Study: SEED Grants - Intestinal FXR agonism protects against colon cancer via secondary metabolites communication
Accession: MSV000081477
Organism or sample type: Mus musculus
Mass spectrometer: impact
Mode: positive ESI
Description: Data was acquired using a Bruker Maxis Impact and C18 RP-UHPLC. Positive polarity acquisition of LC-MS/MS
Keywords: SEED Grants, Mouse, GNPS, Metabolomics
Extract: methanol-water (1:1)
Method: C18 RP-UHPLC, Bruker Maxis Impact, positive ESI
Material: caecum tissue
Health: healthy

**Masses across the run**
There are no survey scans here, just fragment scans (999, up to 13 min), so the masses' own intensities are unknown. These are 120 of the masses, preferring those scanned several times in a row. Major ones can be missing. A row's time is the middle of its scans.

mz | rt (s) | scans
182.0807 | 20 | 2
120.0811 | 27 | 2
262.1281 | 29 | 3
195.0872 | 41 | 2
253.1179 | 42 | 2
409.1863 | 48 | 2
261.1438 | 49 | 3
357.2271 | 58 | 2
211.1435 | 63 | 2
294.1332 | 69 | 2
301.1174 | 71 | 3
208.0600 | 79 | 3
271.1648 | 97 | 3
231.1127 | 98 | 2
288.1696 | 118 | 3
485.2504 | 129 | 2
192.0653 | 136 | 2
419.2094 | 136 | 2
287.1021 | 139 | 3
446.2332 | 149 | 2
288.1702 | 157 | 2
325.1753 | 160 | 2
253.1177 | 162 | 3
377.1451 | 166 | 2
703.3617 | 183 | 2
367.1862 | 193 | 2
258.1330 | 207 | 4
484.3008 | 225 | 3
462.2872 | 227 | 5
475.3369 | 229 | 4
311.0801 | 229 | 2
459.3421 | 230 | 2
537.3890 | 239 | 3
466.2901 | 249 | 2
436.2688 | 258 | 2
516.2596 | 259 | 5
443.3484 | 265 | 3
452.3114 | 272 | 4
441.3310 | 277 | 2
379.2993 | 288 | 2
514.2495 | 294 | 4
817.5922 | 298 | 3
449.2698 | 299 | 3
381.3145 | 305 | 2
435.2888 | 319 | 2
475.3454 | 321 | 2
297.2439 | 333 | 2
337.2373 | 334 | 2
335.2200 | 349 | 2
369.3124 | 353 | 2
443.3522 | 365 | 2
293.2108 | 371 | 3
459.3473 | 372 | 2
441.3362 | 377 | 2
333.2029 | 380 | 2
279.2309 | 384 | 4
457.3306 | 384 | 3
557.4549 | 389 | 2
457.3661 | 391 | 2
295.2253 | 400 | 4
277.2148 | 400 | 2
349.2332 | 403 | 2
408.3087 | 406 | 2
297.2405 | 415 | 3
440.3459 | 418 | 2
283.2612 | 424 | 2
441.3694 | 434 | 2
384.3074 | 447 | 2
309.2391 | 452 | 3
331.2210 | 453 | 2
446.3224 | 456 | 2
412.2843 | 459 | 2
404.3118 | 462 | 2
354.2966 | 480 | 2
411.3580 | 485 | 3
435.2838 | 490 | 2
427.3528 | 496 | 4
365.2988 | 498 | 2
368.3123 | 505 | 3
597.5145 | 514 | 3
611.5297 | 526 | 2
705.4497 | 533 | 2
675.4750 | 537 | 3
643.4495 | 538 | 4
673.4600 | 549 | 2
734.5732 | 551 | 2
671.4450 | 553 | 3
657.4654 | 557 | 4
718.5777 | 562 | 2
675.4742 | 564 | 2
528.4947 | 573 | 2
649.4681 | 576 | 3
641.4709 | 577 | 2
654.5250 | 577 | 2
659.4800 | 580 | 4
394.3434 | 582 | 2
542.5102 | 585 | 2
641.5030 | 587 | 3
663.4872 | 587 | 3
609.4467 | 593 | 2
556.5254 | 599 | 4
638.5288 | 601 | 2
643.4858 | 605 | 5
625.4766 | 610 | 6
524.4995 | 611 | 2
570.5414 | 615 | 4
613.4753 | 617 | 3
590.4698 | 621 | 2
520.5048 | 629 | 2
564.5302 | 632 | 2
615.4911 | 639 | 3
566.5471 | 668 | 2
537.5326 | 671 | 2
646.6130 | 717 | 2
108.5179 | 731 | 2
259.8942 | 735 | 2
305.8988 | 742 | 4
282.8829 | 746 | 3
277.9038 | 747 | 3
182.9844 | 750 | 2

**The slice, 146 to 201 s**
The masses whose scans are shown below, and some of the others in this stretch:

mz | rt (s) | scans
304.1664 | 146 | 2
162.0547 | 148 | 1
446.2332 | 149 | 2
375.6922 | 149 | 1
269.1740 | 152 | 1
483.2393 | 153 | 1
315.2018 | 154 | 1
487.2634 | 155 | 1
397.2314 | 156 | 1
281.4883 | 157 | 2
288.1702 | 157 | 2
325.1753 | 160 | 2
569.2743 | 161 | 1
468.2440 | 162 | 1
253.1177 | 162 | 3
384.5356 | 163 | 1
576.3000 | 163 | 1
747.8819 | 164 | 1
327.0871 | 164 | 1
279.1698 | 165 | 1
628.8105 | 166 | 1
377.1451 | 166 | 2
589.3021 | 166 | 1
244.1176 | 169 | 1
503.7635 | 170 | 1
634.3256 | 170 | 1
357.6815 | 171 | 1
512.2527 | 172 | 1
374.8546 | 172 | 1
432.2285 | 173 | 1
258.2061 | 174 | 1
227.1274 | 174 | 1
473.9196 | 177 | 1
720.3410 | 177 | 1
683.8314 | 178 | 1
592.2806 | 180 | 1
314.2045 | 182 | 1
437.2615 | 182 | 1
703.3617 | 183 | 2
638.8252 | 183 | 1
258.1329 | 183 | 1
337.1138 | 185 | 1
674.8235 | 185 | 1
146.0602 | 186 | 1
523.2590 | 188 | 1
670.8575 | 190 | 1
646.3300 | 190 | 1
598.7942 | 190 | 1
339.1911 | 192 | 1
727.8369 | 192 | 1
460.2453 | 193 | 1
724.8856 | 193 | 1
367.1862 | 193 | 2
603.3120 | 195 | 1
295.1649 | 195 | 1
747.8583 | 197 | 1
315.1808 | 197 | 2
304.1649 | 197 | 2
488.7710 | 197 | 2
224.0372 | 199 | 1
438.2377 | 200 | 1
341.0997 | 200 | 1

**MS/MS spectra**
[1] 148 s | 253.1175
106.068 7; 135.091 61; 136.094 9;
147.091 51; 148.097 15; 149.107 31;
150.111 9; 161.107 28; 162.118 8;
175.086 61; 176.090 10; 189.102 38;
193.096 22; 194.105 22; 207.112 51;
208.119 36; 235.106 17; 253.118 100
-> Tentatively 3-ethyl-2,5-pyrazinedipropanoic acid, CCc1nc(CCC(=O)O)cnc1CCC(=O)O (C12H16N2O4, [M+H]+).
Chance of each structure for C12H16N2O4 [M+H]+: 3-ethyl-2,5-pyrazinedipropanoic acid, CCc1nc(CCC(=O)O)cnc1CCC(=O)O 56%; Cc1nc(CCC(=O)O)c(C)nc1CCC(=O)O 11%; not listed 33%

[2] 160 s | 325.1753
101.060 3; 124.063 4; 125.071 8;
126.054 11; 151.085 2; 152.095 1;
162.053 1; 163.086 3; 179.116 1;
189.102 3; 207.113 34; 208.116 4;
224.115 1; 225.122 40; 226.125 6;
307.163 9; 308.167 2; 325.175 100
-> Ion C16H25N2O5+, likely [M+H]+ of C16H24N2O5; structure open. This scan alone may not settle the call.

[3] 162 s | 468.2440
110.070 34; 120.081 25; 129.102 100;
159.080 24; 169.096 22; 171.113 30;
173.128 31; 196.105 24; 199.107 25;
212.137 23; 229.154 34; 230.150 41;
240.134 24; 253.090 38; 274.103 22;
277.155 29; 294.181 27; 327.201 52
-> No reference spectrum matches. Formula: undetermined.

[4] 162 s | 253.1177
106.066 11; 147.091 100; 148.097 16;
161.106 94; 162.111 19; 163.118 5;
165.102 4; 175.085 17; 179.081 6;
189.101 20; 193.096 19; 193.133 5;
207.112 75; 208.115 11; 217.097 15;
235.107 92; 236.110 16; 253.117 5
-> Ion C12H17N2O4+, likely [M+H]+ of C12H16N2O4; structure open. Class: Diazines.
Chance of each structure for C12H16N2O4 [M+H]+: 3-ethyl-2,5-pyrazinedipropanoic acid, CCc1nc(CCC(=O)O)cnc1CCC(=O)O 43%; Cc1nc(CCC(=O)O)c(C)nc1CCC(=O)O 11%; O=C(O)CCCc1cnc(CCCC(=O)O)cn1 (in silico) 3%; not listed 43%

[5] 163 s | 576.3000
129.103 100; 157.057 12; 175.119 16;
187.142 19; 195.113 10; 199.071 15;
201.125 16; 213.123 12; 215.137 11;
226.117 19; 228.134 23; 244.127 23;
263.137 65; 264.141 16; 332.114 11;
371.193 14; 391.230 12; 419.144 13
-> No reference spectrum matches. Formula: undetermined.

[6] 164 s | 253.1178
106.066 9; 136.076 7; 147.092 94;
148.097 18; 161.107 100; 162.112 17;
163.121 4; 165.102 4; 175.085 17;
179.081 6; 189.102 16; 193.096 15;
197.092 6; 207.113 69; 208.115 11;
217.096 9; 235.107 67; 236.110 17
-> Ion C12H17N2O4+, likely [M+H]+ of C12H16N2O4; structure open.
Chance of each structure for C12H16N2O4 [M+H]+: 3-ethyl-2,5-pyrazinedipropanoic acid, CCc1nc(CCC(=O)O)cnc1CCC(=O)O 43%; Cc1nc(CCC(=O)O)c(C)nc1CCC(=O)O 11%; O=C(O)CCCc1cnc(CCCC(=O)O)cn1 (in silico) 3%; not listed 43%

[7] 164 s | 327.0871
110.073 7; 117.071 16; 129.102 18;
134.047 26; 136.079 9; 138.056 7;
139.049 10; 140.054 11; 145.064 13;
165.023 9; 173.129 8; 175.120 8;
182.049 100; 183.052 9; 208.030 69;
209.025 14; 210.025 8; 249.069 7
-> [M+H]+ of C11H14N6O4S; a weak lead is CSc1nc(NC(=O)NC(C(=O)O)C(C)O)c2[nH]cnc2n1 or something close to it.
Chance of each structure for C11H14N6O4S [M+H]+: CSc1nc(NC(=O)NC(C(=O)O)C(C)O)c2[nH]cnc2n1 40%; not listed 60%

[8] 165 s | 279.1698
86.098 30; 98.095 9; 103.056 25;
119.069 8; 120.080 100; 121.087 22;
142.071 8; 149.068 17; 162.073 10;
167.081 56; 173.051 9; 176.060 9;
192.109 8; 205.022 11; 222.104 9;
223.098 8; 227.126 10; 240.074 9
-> Ion C15H23N2O3+, likely [M+H]+ of C15H22N2O3; structure open. Class: Carboxylic acids and derivatives.

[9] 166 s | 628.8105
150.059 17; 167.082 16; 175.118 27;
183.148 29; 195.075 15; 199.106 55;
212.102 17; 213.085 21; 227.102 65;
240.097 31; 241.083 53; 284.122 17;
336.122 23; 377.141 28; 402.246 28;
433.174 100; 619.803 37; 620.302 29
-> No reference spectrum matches. Formula: undetermined.

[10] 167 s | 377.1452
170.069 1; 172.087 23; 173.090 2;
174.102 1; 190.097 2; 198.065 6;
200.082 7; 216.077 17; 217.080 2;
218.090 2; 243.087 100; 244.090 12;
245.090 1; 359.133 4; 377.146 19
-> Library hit: Riboflavin; C17H20N4O6; [M+H]+; n1c2n(CC(O)C(O)C(O)CO)c3cc(C)c(C)cc3nc-2c(=O)[nH]c1=O.

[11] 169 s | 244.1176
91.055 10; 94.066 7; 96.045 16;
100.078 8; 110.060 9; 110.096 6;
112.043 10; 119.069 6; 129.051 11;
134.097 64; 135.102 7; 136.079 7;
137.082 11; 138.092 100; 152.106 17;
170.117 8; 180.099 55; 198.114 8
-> Ion C11H18NO5+, likely [M+H]+ of C11H17NO5; structure open.

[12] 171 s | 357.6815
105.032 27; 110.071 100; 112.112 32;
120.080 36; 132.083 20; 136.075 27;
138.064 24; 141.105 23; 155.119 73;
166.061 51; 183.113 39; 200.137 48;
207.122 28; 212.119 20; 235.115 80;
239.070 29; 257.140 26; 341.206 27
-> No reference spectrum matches. Formula: undetermined. Small ions: 112.112 C7H14N+.

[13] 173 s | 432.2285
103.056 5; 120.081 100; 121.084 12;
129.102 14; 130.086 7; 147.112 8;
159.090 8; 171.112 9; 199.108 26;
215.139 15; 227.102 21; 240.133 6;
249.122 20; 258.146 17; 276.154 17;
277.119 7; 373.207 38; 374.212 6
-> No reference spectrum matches. Ranked ion formulas (unconfirmed): C23H34N3O3S+ 0.11.

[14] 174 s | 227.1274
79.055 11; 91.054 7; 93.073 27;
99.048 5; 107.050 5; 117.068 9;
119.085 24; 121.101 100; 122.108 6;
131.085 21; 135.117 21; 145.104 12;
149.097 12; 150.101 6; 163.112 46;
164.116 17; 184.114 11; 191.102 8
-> Ion C12H19O4+, likely [M+H]+ of C12H18O4; structure open.
Chance of each structure for C12H18O4 [M+H]+: 12-hydroxyjasmonic acid, O=C(O)CC1CCC(=O)C1CC=CCCO 16%; 5-[4-(5-oxooxolan-2-yl)butyl]oxolan-2-one, O=C1CCC(CCCCC2CCC(=O)O2)O1 10%; 3-(2-oxo-1-oxaspiro[4.5]decan-4-yl)propanoic acid, O=C(O)CCC1CC(=O)OC12CCCCC2 3%; not listed 71%

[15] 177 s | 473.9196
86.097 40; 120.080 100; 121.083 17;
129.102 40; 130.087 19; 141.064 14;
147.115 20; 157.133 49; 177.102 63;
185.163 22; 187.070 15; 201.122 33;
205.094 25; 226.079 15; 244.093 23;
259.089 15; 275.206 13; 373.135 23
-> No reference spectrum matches. Formula: undetermined. Small ions: 130.087 C6H12NO2+, 86.097 C5H12N+. Possible markers: 86.097 (leucine or isoleucine immonium).

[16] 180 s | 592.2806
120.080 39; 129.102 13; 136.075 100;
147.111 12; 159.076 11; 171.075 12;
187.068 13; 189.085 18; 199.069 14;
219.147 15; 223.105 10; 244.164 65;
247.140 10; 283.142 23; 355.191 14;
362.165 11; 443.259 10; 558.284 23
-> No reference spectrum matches. Formula: undetermined. Small ions: 147.111 C6H15N2O2+.

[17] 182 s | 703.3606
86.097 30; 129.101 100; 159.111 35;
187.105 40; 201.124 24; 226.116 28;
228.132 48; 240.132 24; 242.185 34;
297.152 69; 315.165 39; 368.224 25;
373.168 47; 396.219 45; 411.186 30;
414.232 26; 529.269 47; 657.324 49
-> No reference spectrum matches. Formula: undetermined. Precursor loses C2H6O to 657.324. Small ions: 86.097 C5H12N+. Possible markers: 86.097 (leucine or isoleucine immonium).

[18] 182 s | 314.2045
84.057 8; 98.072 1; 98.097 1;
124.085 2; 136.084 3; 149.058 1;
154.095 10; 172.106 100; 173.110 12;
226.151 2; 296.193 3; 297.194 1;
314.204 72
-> Tentatively CC(C)=CCCC(C(=O)O)C1CN(CC(O)CCO)C(=N)N1 (C15H27N3O4, [M+H]+).
Chance of each structure for C15H27N3O4 [M+H]+: CC(C)=CCCC(C(=O)O)C1CN(CC(O)CCO)C(=N)N1 54%; not listed 46%

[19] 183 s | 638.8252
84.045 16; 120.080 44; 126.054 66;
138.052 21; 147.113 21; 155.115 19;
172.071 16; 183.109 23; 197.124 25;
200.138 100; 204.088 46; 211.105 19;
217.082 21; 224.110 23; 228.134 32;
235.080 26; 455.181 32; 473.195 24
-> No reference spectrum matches. Formula: undetermined. Small ions: 84.045 C4H6NO+. Possible markers: 84.045 (glutamate or glutamine fragment).

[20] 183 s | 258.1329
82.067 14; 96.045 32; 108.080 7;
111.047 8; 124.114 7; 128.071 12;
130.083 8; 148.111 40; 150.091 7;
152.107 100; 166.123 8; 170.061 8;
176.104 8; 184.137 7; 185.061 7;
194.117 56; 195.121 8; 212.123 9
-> Ion C12H20NO5+, likely [M+H]+ of C12H19NO5; structure open.

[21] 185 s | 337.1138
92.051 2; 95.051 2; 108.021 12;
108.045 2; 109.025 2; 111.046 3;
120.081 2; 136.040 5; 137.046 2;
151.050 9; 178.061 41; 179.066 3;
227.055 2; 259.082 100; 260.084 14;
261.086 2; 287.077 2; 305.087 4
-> Ion formula probably C17H18N2NaO4+. This ion alone may not settle the call.

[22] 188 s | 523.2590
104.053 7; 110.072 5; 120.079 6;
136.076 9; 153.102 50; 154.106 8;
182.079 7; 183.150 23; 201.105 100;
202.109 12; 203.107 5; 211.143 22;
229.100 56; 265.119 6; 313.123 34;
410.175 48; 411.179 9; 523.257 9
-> Ion formula probably C25H39N4O6S+. This scan alone may not settle the call.

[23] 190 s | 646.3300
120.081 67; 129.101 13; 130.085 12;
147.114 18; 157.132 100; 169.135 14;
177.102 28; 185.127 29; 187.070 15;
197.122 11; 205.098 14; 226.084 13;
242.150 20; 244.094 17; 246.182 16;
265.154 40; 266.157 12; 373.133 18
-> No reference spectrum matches. Formula: undetermined. Small ions: 169.135 C9H17N2O+.

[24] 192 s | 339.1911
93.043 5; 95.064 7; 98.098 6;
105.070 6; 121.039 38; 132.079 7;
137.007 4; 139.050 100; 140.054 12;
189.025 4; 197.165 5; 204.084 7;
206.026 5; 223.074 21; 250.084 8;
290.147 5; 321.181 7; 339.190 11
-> Ion formula probably C20H28NaO3+. The call may need more than this one scan.
Chance of each structure for C20H28O3 [M+Na]+: CC(C)(O)c1ccc2c(c1)CCC1C(C)(C(=O)O)CCCC21C 8%; Pisiferic acid, CC(C)c1cc2c(cc1O)C1(C(=O)O)CCCC(C)(C)C1CC2 5%; not listed 87%

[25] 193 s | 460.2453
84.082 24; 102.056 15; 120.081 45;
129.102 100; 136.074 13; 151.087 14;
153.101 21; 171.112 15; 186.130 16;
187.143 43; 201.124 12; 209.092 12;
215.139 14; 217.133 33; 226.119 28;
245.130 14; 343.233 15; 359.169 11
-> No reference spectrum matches. Ranked ion formulas (unconfirmed): C21H38N3O6S+ 0.11. Small ions: 102.056 C4H8NO2+, 84.082 C5H10N+. Possible markers: 84.082 (lysine or pipecolate immonium).

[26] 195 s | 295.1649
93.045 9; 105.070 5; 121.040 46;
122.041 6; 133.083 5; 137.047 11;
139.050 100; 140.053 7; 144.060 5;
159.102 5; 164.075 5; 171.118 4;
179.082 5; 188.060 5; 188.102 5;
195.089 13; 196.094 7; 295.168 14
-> Ion formula probably C15H23N2O4+. This scan alone may not settle the call.

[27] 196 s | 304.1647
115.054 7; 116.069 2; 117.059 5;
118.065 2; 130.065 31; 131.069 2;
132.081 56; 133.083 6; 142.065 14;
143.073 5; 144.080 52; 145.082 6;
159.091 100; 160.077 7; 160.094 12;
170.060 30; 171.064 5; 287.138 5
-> [M+H]+ of C16H21N3O3; a weak lead is tryptophylvaline, CC(C)C(NC(=O)C(N)Cc1c[nH]c2ccccc12)C(=O)O or something close to it. Class: Carboxylic acids and derivatives.
Chance of each structure for C16H21N3O3 [M+H]+: tryptophylvaline, CC(C)C(NC(=O)C(N)Cc1c[nH]c2ccccc12)C(=O)O 42%; not listed 58%

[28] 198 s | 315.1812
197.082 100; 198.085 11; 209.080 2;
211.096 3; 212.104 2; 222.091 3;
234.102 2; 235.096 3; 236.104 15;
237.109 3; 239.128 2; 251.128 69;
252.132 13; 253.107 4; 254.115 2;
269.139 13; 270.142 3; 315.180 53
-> Neutral formula C17H22N4O2 ([M+H]+); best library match Resiquimod, SMILES CCOCc1nc2c(N)nc3ccccc3c2n1CC(C)(C)O.

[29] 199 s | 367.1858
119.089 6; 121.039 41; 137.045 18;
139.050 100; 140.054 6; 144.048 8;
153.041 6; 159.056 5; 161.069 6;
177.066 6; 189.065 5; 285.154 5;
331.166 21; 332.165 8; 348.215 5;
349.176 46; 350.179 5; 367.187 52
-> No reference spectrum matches. Ranked ion formulas (unconfirmed): C18H27N2O6+ 0.35; C15H31N2O6S+ 0.17. Precursor loses H2O to 349.176, 2 H2O to 331.166.

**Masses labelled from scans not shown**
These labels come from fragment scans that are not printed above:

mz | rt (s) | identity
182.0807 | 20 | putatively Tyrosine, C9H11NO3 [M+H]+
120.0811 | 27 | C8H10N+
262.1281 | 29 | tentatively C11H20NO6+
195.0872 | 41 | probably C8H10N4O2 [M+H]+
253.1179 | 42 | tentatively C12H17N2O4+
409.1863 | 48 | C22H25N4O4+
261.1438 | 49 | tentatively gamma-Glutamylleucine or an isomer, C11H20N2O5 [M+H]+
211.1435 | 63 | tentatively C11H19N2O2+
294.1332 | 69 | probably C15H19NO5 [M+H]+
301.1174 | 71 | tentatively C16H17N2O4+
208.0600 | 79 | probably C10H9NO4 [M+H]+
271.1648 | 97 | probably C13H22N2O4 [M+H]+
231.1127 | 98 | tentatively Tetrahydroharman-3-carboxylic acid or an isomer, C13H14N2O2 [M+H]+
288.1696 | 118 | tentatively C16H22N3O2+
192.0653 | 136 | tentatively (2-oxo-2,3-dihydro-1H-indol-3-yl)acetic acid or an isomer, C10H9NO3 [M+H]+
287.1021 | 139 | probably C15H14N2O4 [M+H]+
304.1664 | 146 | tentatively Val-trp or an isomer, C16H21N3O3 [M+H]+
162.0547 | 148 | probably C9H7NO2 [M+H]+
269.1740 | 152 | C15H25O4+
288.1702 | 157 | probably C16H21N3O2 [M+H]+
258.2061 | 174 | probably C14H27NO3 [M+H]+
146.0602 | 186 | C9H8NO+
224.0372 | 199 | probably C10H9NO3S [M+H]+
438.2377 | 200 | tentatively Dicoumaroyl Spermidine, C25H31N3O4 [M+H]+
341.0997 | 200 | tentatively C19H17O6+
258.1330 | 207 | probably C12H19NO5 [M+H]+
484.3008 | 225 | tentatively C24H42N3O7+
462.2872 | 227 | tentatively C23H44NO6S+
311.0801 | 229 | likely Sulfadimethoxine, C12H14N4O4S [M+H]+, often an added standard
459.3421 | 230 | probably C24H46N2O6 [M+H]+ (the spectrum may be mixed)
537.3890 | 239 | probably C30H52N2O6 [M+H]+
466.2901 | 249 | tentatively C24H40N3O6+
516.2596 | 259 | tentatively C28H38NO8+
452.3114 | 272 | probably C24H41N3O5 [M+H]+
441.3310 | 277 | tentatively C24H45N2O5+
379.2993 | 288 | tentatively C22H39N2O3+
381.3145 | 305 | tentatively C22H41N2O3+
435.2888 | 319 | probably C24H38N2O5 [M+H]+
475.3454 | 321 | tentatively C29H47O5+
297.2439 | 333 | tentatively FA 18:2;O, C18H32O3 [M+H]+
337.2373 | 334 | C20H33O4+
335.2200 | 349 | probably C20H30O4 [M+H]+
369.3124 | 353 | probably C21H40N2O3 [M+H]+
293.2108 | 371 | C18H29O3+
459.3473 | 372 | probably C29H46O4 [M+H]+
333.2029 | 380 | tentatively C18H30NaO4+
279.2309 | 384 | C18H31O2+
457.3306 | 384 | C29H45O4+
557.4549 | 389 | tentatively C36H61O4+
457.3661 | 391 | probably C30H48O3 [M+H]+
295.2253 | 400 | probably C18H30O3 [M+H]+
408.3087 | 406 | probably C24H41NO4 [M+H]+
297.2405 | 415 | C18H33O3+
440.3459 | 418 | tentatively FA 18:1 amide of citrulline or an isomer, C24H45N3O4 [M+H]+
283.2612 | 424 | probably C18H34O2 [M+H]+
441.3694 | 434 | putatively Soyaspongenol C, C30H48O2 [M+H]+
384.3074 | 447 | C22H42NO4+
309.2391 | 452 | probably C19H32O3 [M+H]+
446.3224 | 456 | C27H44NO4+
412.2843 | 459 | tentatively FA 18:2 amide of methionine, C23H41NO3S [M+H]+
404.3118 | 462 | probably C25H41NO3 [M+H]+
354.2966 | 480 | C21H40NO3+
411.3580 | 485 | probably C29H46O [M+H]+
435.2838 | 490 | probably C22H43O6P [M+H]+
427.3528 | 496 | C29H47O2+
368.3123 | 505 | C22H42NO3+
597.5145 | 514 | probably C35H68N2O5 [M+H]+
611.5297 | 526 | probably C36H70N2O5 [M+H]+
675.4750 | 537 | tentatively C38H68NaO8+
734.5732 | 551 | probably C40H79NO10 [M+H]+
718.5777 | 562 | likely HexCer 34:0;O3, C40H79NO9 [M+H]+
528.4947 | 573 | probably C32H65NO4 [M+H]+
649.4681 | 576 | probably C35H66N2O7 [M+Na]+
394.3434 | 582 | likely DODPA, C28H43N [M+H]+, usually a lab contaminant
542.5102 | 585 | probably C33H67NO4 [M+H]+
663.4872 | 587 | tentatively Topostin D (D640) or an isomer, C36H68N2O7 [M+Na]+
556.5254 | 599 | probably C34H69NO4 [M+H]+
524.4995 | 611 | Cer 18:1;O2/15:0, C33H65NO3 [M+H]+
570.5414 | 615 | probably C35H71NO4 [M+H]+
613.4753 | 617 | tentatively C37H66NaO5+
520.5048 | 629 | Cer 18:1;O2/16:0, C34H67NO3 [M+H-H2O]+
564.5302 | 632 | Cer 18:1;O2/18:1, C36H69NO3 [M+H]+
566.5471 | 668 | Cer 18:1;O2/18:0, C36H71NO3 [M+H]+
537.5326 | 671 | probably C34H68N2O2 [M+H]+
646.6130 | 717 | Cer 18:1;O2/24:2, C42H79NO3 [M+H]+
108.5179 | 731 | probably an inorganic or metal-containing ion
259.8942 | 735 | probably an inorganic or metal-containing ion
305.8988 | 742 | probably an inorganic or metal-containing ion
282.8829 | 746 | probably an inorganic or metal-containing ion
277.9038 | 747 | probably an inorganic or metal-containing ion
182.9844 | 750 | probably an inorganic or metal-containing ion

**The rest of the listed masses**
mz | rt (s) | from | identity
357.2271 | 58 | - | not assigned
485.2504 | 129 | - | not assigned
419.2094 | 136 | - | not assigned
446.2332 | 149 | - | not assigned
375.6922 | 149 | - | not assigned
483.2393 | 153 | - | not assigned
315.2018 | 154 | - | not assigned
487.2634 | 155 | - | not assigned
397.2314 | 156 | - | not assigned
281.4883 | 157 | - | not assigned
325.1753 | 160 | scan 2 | probably C16H24N2O5 [M+H]+
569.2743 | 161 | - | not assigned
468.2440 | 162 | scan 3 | not assigned
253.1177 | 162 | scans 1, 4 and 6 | tentatively 3-ethyl-2,5-pyrazinedipropanoic acid, C12H16N2O4 [M+H]+
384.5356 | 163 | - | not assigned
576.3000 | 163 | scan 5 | not assigned
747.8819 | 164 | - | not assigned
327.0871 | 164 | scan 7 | tentatively CSc1nc(NC(=O)NC(C(=O)O)C(C)O)c2[nH]cnc2n1 or an isomer, C11H14N6O4S [M+H]+
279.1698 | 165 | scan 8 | probably C15H22N2O3 [M+H]+
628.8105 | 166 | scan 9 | not assigned
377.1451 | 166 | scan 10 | putatively Riboflavin, C17H20N4O6 [M+H]+
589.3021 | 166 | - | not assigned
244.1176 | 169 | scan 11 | probably C11H17NO5 [M+H]+
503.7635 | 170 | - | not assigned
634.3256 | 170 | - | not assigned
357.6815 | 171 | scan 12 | not assigned
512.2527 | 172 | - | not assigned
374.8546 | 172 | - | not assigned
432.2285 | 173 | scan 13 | not assigned
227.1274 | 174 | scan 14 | probably C12H18O4 [M+H]+
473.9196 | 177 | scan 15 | not assigned
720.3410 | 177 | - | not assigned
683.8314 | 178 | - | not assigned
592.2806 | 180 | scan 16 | not assigned
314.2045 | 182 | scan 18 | tentatively CC(C)=CCCC(C(=O)O)C1CN(CC(O)CCO)C(=N)N1, C15H27N3O4 [M+H]+
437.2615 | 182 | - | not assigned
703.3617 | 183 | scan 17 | not assigned
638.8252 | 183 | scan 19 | not assigned
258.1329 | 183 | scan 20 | probably C12H19NO5 [M+H]+
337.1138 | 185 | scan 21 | tentatively C17H18N2NaO4+
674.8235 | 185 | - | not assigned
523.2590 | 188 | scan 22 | tentatively C25H39N4O6S+
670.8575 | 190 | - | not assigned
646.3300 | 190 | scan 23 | not assigned
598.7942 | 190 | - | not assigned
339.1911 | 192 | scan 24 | tentatively C20H28NaO3+
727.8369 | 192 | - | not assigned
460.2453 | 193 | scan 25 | not assigned
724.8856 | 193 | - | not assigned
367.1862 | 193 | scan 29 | not assigned
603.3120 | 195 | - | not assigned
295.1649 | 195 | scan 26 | tentatively C15H23N2O4+
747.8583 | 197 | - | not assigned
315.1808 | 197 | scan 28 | putatively Resiquimod, C17H22N4O2 [M+H]+
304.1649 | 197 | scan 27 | tentatively tryptophylvaline or an isomer, C16H21N3O3 [M+H]+
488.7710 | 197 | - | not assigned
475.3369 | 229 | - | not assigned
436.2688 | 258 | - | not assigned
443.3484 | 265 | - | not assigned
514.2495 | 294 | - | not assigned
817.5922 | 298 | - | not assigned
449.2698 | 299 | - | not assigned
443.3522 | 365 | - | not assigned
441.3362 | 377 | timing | probably [M+H-H2O]+ of the molecule that gives 459.3473 (C29H46O4)
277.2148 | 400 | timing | probably [M+H-H2O]+ of the molecule that gives 295.2253 (C18H30O3)
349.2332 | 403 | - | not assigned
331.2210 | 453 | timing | probably [M+Na]+ of the molecule that gives 309.2391 (C19H32O3)
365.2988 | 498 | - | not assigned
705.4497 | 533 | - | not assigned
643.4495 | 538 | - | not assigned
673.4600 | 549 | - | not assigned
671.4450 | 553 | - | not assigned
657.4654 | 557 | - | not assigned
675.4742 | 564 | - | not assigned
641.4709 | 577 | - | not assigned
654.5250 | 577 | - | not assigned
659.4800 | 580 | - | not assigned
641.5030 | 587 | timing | probably [M+H]+ of the molecule that gives 663.4872 (tentatively Topostin D (D640) or an isomer)
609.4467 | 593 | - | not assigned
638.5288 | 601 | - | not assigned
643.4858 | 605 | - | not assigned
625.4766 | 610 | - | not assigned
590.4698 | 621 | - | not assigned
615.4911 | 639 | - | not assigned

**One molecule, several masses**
- At 372 s, 2 masses probably come from one molecule, C29H46O4: 459.3473 [M+H]+ and 441.3362 [M+H-H2O]+.
- At 400 s, 2 masses probably come from one molecule, C18H30O3: 295.2253 [M+H]+ and 277.2148 [M+H-H2O]+.
- At 452 s, 2 masses probably come from one molecule, C19H32O3: 309.2391 [M+H]+ and 331.2210 [M+Na]+.
- At 587 s, 2 masses probably come from one molecule, tentatively Topostin D (D640) or an isomer (C36H68N2O7): 663.4872 [M+Na]+ and 641.5030 [M+H]+.